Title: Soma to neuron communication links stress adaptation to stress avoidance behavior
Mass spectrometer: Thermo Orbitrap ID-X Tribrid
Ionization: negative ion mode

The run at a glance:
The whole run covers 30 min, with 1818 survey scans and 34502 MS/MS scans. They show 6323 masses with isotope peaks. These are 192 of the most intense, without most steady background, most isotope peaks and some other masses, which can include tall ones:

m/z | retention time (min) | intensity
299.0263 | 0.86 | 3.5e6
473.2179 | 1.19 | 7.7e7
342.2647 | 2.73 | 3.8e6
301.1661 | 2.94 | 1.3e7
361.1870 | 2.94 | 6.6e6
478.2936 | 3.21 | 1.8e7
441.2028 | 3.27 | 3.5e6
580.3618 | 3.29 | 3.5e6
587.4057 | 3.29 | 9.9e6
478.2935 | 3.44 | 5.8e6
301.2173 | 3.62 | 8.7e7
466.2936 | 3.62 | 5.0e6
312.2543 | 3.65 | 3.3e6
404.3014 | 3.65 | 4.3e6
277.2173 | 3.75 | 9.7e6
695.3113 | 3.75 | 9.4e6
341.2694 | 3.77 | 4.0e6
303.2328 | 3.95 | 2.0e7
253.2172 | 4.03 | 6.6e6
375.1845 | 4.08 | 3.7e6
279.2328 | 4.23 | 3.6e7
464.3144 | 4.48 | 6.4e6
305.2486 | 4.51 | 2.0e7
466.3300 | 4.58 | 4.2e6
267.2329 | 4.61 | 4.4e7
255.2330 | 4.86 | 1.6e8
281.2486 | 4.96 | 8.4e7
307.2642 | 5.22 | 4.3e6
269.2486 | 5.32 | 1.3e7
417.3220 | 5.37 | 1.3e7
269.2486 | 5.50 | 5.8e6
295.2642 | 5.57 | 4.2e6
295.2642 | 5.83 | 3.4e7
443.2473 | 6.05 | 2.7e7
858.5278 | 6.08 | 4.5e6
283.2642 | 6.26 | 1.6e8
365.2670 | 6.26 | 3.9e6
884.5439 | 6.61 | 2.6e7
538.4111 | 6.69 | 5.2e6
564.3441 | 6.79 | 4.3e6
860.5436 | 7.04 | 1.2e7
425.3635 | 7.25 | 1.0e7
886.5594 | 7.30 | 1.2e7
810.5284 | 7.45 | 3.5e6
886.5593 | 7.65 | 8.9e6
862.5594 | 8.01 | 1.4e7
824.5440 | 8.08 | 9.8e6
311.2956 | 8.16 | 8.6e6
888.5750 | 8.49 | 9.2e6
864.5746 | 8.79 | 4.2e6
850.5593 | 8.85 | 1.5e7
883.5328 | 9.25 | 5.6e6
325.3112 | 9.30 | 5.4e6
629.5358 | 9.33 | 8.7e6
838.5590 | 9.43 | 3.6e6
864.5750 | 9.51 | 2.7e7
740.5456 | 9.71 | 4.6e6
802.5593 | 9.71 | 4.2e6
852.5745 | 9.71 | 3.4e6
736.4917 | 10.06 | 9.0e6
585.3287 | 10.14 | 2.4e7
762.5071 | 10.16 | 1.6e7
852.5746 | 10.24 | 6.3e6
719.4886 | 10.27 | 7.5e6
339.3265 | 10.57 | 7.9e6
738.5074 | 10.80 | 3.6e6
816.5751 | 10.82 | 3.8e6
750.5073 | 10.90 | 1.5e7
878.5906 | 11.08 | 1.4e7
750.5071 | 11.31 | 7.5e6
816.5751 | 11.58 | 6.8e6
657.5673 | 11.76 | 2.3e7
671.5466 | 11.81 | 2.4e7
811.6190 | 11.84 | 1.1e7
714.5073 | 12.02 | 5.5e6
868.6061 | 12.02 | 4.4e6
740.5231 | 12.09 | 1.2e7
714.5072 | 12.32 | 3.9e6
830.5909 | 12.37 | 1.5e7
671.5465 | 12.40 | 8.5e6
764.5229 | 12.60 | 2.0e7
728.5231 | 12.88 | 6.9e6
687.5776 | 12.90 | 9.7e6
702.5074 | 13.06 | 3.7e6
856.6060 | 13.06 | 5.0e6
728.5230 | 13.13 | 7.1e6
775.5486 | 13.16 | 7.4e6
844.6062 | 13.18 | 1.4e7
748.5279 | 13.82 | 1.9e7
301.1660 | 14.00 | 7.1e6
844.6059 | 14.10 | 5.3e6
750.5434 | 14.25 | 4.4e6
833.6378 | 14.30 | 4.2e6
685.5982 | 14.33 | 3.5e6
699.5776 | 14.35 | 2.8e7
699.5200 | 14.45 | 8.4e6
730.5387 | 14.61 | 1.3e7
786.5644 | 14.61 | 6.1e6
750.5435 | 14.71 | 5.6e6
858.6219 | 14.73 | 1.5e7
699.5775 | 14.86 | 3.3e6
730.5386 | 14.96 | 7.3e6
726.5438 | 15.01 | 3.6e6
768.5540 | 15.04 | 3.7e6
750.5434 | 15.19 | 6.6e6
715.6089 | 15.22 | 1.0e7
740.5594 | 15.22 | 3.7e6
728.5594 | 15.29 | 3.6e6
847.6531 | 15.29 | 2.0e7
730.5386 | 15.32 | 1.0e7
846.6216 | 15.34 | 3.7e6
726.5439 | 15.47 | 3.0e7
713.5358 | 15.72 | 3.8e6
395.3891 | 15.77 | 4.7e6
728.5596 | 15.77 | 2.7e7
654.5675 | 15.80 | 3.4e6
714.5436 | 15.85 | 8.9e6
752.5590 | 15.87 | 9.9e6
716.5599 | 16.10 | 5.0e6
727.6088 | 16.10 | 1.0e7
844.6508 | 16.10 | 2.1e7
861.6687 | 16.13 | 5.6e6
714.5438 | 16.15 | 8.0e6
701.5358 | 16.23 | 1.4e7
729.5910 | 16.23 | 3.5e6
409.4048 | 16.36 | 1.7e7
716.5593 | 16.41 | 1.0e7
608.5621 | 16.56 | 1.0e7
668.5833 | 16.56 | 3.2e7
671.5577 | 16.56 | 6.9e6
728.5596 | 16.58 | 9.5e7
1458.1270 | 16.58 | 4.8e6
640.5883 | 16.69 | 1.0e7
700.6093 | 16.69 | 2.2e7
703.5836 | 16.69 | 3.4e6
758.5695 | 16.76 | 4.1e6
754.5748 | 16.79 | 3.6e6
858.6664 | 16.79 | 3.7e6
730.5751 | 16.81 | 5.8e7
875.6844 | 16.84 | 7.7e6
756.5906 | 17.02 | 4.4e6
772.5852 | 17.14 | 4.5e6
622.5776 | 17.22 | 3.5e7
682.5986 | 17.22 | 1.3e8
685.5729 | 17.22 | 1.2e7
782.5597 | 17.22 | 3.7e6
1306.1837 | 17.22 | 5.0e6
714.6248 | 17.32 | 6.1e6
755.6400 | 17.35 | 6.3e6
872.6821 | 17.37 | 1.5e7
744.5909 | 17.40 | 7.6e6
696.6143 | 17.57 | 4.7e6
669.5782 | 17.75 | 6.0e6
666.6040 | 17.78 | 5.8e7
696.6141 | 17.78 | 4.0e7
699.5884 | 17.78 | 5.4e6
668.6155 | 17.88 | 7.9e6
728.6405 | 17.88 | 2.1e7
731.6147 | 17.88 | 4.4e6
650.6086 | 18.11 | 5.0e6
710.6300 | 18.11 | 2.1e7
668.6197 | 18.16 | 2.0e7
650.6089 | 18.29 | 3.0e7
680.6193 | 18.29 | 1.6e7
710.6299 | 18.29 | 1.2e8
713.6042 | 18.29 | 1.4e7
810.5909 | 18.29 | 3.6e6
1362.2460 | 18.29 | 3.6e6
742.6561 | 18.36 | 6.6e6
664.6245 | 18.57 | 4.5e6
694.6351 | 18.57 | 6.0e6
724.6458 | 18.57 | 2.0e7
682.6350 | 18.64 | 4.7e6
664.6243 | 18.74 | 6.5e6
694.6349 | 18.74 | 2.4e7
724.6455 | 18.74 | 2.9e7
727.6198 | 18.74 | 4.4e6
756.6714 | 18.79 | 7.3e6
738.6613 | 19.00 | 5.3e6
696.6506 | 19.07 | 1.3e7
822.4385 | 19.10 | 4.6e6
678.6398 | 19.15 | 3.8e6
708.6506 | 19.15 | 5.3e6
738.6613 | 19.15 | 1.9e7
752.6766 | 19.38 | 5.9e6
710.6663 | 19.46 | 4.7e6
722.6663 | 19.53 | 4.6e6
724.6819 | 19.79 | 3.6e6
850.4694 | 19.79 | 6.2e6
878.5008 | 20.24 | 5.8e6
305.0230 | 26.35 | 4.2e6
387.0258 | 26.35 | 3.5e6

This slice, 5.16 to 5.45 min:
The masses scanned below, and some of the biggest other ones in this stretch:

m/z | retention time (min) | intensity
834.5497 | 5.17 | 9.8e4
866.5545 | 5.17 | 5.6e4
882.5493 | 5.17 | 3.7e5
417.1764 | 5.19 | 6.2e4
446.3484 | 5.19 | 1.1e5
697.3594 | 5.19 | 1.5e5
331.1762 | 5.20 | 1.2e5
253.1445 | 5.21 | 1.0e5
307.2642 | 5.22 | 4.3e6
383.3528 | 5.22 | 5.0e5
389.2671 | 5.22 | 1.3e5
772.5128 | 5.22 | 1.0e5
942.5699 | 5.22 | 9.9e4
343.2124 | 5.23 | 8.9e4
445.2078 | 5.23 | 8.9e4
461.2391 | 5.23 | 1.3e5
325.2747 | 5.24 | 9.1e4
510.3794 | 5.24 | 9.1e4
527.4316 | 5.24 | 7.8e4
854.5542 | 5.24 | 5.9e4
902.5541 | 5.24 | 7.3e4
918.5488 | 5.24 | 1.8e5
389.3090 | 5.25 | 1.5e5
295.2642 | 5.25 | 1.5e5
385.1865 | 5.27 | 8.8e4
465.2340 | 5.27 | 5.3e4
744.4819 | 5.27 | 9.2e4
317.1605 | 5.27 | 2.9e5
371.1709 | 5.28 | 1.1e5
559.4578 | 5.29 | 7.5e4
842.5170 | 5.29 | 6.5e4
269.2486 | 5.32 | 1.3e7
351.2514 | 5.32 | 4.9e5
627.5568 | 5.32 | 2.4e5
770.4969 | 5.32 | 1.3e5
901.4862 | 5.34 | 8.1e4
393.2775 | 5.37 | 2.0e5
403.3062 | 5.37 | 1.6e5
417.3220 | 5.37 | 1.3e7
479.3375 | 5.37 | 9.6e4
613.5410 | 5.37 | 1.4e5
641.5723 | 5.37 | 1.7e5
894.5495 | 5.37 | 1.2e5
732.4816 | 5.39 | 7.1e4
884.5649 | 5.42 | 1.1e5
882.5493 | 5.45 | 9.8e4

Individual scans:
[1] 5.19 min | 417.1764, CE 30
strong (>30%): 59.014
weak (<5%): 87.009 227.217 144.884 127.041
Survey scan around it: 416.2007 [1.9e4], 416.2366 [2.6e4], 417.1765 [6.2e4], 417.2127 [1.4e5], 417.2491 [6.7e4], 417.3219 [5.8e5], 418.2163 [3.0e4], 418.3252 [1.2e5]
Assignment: The ion is C19H29O10-.
Fragment ions: m/z 59.014 C2H3O2-

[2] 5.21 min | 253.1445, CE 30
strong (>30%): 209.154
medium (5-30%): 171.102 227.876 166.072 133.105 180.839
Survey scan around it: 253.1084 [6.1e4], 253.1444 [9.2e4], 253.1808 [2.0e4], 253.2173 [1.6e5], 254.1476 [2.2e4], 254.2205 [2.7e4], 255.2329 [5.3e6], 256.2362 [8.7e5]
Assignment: Likely formula C14H22O4 ([M-H]-, ion C14H21O4-).
Chance of each structure for C14H22O4 [M-H]-: C=C1C(=O)OC(CCCCCCCC)C1C(=O)O 0.33; 4-methyl-2-octyl-5-oxo-2H-furan-3-carboxylic acid, CCCCCCCCC1OC(=O)C(C)=C1C(=O)O 0.04; something else 0.63
Fragment ions: m/z 171.102 C9H15O3-; m/z 209.154 C13H21O2-

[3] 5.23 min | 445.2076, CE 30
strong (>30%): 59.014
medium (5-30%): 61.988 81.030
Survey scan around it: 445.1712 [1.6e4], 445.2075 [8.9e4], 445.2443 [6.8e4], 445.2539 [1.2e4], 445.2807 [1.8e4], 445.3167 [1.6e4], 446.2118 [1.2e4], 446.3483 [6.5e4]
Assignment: The ion is C21H33O10-. This ion alone may not settle the call.
Fragment ions: m/z 59.014 C2H3O2-

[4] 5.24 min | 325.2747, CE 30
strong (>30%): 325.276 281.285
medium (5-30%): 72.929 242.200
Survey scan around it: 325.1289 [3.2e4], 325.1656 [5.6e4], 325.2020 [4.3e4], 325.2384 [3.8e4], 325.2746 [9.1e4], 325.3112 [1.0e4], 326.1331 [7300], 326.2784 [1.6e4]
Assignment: The ion is C20H37O3-.
Fragment ions: m/z 281.285 C19H37O-; m/z 325.276 precursor

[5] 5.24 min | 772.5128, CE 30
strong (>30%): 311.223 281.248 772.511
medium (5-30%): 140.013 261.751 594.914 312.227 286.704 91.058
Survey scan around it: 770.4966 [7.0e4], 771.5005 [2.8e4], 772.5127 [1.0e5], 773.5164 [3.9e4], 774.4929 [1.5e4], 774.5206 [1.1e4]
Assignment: Ion formula probably C41H75NO10P-. Likely class: Glycerophospholipids.
Fragment ions: m/z 140.013 C2H7NO4P-; m/z 281.248 C18H33O2-; m/z 311.223 C18H31O4-; m/z 772.511 precursor

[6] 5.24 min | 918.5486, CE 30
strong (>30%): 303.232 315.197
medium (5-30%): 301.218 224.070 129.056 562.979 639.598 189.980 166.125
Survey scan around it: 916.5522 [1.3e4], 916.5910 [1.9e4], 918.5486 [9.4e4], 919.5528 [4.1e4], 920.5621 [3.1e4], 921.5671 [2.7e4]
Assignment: Ion formula probably C50H81NO12P-. A better scan would help confirm this.
Chance of each structure for C48H79NO10P [M+CH3COO]-: CCCCCC=CCC=CCC=CCC=CCCCC(=O)OC(COC(=O)CCCC=CCC1C=CC(=O)C1C=CC(O)CCCCC)COP(=O)(O)OCC[N+](C)(C)C 0.08; CCC=CCC=CCC=CCC=CCCCCCCC(=O)OCC(COP(=O)(O)OCC[N+](C)(C)C)OC(=O)CCCC=CCC1C=CC(=O)C1C=CC(O)CCCCC 0.06; something else 0.86
Fragment ions: m/z 129.056 C6H9O3-; m/z 224.070 C7H15NO5P-; m/z 303.232 C20H31O2-; m/z 315.197 C20H27O3-

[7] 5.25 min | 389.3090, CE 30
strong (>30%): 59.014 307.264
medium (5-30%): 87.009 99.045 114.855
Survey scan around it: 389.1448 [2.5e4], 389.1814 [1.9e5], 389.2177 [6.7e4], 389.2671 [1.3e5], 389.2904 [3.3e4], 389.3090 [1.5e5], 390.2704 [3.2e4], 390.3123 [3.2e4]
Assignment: Formula candidates: C22H45O3S- 0.93. The first would be C22H46O3S as [M-H]-. Assuming C22H45O3S-: fragments: 307.264 C20H35O2-, 99.045 C5H7O2-, 87.009 C3H3O3-, 59.014 C2H3O2-. The spectrum may be mixed.

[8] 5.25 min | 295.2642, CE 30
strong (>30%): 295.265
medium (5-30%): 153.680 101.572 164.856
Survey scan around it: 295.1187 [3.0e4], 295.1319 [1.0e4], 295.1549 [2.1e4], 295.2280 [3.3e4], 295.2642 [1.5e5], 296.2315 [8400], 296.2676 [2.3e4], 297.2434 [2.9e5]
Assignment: Ion formula probably C19H35O2-. A better scan would help confirm this.

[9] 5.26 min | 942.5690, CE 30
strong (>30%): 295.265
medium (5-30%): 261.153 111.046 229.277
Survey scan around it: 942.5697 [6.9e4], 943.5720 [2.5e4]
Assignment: Ion formula probably C49H85NO14P-. This ion alone may not settle the call.
Fragment ions: m/z 111.046 C6H7O2-; m/z 261.153 C19H19N-•; m/z 295.265 C19H35O2-

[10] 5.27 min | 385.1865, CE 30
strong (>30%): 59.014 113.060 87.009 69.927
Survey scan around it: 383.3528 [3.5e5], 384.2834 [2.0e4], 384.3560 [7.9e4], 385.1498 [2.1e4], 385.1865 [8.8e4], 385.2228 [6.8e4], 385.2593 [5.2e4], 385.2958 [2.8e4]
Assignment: The ion is C19H29O8-.
Fragment ions: m/z 59.014 C2H3O2-; m/z 87.009 C3H3O3-; m/z 113.060 C6H9O2-

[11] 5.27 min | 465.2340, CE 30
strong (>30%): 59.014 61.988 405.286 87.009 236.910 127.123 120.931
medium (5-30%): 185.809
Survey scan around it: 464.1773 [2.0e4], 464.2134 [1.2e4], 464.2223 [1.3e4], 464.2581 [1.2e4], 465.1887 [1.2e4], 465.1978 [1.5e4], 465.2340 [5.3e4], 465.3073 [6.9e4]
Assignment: Ion formula probably C21H37O11-. This ion alone may not settle the call. Much of the strong signal is not assigned to this ion. The spectrum may be mixed.

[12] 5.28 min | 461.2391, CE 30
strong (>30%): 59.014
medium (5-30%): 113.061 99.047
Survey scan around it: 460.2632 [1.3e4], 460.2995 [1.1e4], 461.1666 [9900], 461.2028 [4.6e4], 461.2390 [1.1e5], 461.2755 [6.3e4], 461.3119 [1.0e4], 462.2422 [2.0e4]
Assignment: The ion is C22H37O10-. A better scan would help confirm this. The spectrum may be mixed.
Fragment ions: m/z 59.014 C2H3O2-; m/z 113.061 C6H9O2-

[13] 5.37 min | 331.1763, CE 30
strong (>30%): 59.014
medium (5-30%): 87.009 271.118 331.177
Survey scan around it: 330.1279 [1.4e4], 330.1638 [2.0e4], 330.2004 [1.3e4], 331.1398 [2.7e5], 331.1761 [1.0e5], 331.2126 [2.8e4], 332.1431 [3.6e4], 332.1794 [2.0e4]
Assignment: The ion is C16H27O7-.
Fragment ions: m/z 59.014 C2H3O2-; m/z 87.009 C3H3O3-; m/z 271.118 C13H19O6-; m/z 331.177 precursor

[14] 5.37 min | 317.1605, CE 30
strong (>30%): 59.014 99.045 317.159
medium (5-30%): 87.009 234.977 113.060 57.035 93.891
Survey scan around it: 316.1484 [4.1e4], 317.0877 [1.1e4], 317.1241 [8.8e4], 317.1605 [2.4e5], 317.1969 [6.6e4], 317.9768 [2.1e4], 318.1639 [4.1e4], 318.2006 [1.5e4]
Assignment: Ion formula probably C15H25O7-.
Fragment ions: m/z 57.035 C3H5O-; m/z 59.014 C2H3O2-; m/z 87.009 C3H3O3-; m/z 99.045 C5H7O2-; m/z 113.060 C6H9O2-; m/z 317.159 precursor

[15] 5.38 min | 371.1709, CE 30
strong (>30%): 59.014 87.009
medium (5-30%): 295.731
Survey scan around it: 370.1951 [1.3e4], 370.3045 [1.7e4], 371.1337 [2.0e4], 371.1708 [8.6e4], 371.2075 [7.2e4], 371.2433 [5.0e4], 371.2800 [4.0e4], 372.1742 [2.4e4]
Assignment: The ion is C18H27O8-.
Fragment ions: m/z 59.014 C2H3O2-; m/z 87.009 C3H3O3-

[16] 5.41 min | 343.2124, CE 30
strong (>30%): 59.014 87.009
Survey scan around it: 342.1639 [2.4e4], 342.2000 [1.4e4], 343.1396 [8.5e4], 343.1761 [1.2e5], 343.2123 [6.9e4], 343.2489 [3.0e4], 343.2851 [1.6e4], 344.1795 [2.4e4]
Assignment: The ion is C18H31O6-.
Fragment ions: m/z 59.014 C2H3O2-; m/z 87.009 C3H3O3-

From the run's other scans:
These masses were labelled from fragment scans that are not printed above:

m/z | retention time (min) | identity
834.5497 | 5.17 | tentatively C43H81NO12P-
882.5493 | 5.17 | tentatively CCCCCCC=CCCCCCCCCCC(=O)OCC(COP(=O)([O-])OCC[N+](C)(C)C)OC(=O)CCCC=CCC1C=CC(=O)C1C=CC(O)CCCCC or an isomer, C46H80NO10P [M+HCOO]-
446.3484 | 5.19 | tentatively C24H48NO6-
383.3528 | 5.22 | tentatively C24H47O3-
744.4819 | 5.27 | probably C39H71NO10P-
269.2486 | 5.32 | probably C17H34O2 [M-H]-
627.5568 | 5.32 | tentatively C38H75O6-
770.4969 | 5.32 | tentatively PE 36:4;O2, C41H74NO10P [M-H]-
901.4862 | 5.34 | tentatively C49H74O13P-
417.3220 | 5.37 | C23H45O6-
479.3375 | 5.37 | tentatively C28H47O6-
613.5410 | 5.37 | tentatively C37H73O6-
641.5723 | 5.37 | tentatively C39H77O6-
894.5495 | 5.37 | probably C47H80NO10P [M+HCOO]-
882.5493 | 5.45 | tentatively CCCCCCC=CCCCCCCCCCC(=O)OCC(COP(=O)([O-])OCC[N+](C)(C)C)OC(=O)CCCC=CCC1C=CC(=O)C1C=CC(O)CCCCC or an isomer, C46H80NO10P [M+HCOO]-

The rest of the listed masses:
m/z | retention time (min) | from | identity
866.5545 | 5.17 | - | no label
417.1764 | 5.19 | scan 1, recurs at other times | C19H29O10- (perhaps background, or a peak's tail)
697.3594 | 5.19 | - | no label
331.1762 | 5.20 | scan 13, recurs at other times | C16H27O7- (perhaps background, or a peak's tail)
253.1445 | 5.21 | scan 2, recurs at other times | probably C14H22O4 [M-H]- (perhaps background, or a peak's tail)
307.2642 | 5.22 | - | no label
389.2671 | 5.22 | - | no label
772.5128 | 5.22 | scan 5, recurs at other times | tentatively C41H75NO10P- (perhaps background, or a peak's tail)
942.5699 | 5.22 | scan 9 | tentatively C49H85NO14P-
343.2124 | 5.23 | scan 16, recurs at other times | C18H31O6- (perhaps background, or a peak's tail)
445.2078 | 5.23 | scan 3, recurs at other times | probably C21H33O10- (perhaps background, or a peak's tail)
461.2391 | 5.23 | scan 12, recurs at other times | probably C22H37O10- (the spectrum may be mixed) (perhaps background, or a peak's tail)
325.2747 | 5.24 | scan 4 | C20H37O3-
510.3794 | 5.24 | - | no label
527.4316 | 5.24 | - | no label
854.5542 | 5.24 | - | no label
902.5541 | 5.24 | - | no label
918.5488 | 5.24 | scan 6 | tentatively C50H81NO12P-
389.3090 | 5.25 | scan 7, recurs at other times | no label (perhaps background, or a peak's tail)
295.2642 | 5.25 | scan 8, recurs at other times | tentatively C19H35O2- (perhaps background, or a peak's tail)
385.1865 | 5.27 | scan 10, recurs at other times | C19H29O8- (perhaps background, or a peak's tail)
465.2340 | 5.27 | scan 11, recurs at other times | tentatively C21H37O11- (the spectrum may be mixed) (perhaps background, or a peak's tail)
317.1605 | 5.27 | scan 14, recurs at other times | tentatively C15H25O7- (perhaps background, or a peak's tail)
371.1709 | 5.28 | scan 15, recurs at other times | C18H27O8- (perhaps background, or a peak's tail)
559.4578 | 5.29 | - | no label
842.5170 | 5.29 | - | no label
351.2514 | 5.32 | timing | probably [M-H+CH3COONa]- of the molecule that gives 269.2486 (C17H34O2)
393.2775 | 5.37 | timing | probably [M+Cl]- of the molecule that gives 417.3220 (C21H42O4)
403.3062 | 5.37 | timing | probably [M+HCOO]- of the molecule that gives 417.3220 (C21H42O4)
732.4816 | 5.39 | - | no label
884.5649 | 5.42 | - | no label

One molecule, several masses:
- At 5.32 min, 2 masses probably come from one molecule, C17H34O2: 269.2486 [M-H]- and 351.2514 [M-H+CH3COONa]-.
- At 5.37 min, 3 masses probably come from one molecule, C21H42O4: 417.3220 [M+CH3COO]-, 403.3062 [M+HCOO]- and 393.2775 [M+Cl]-.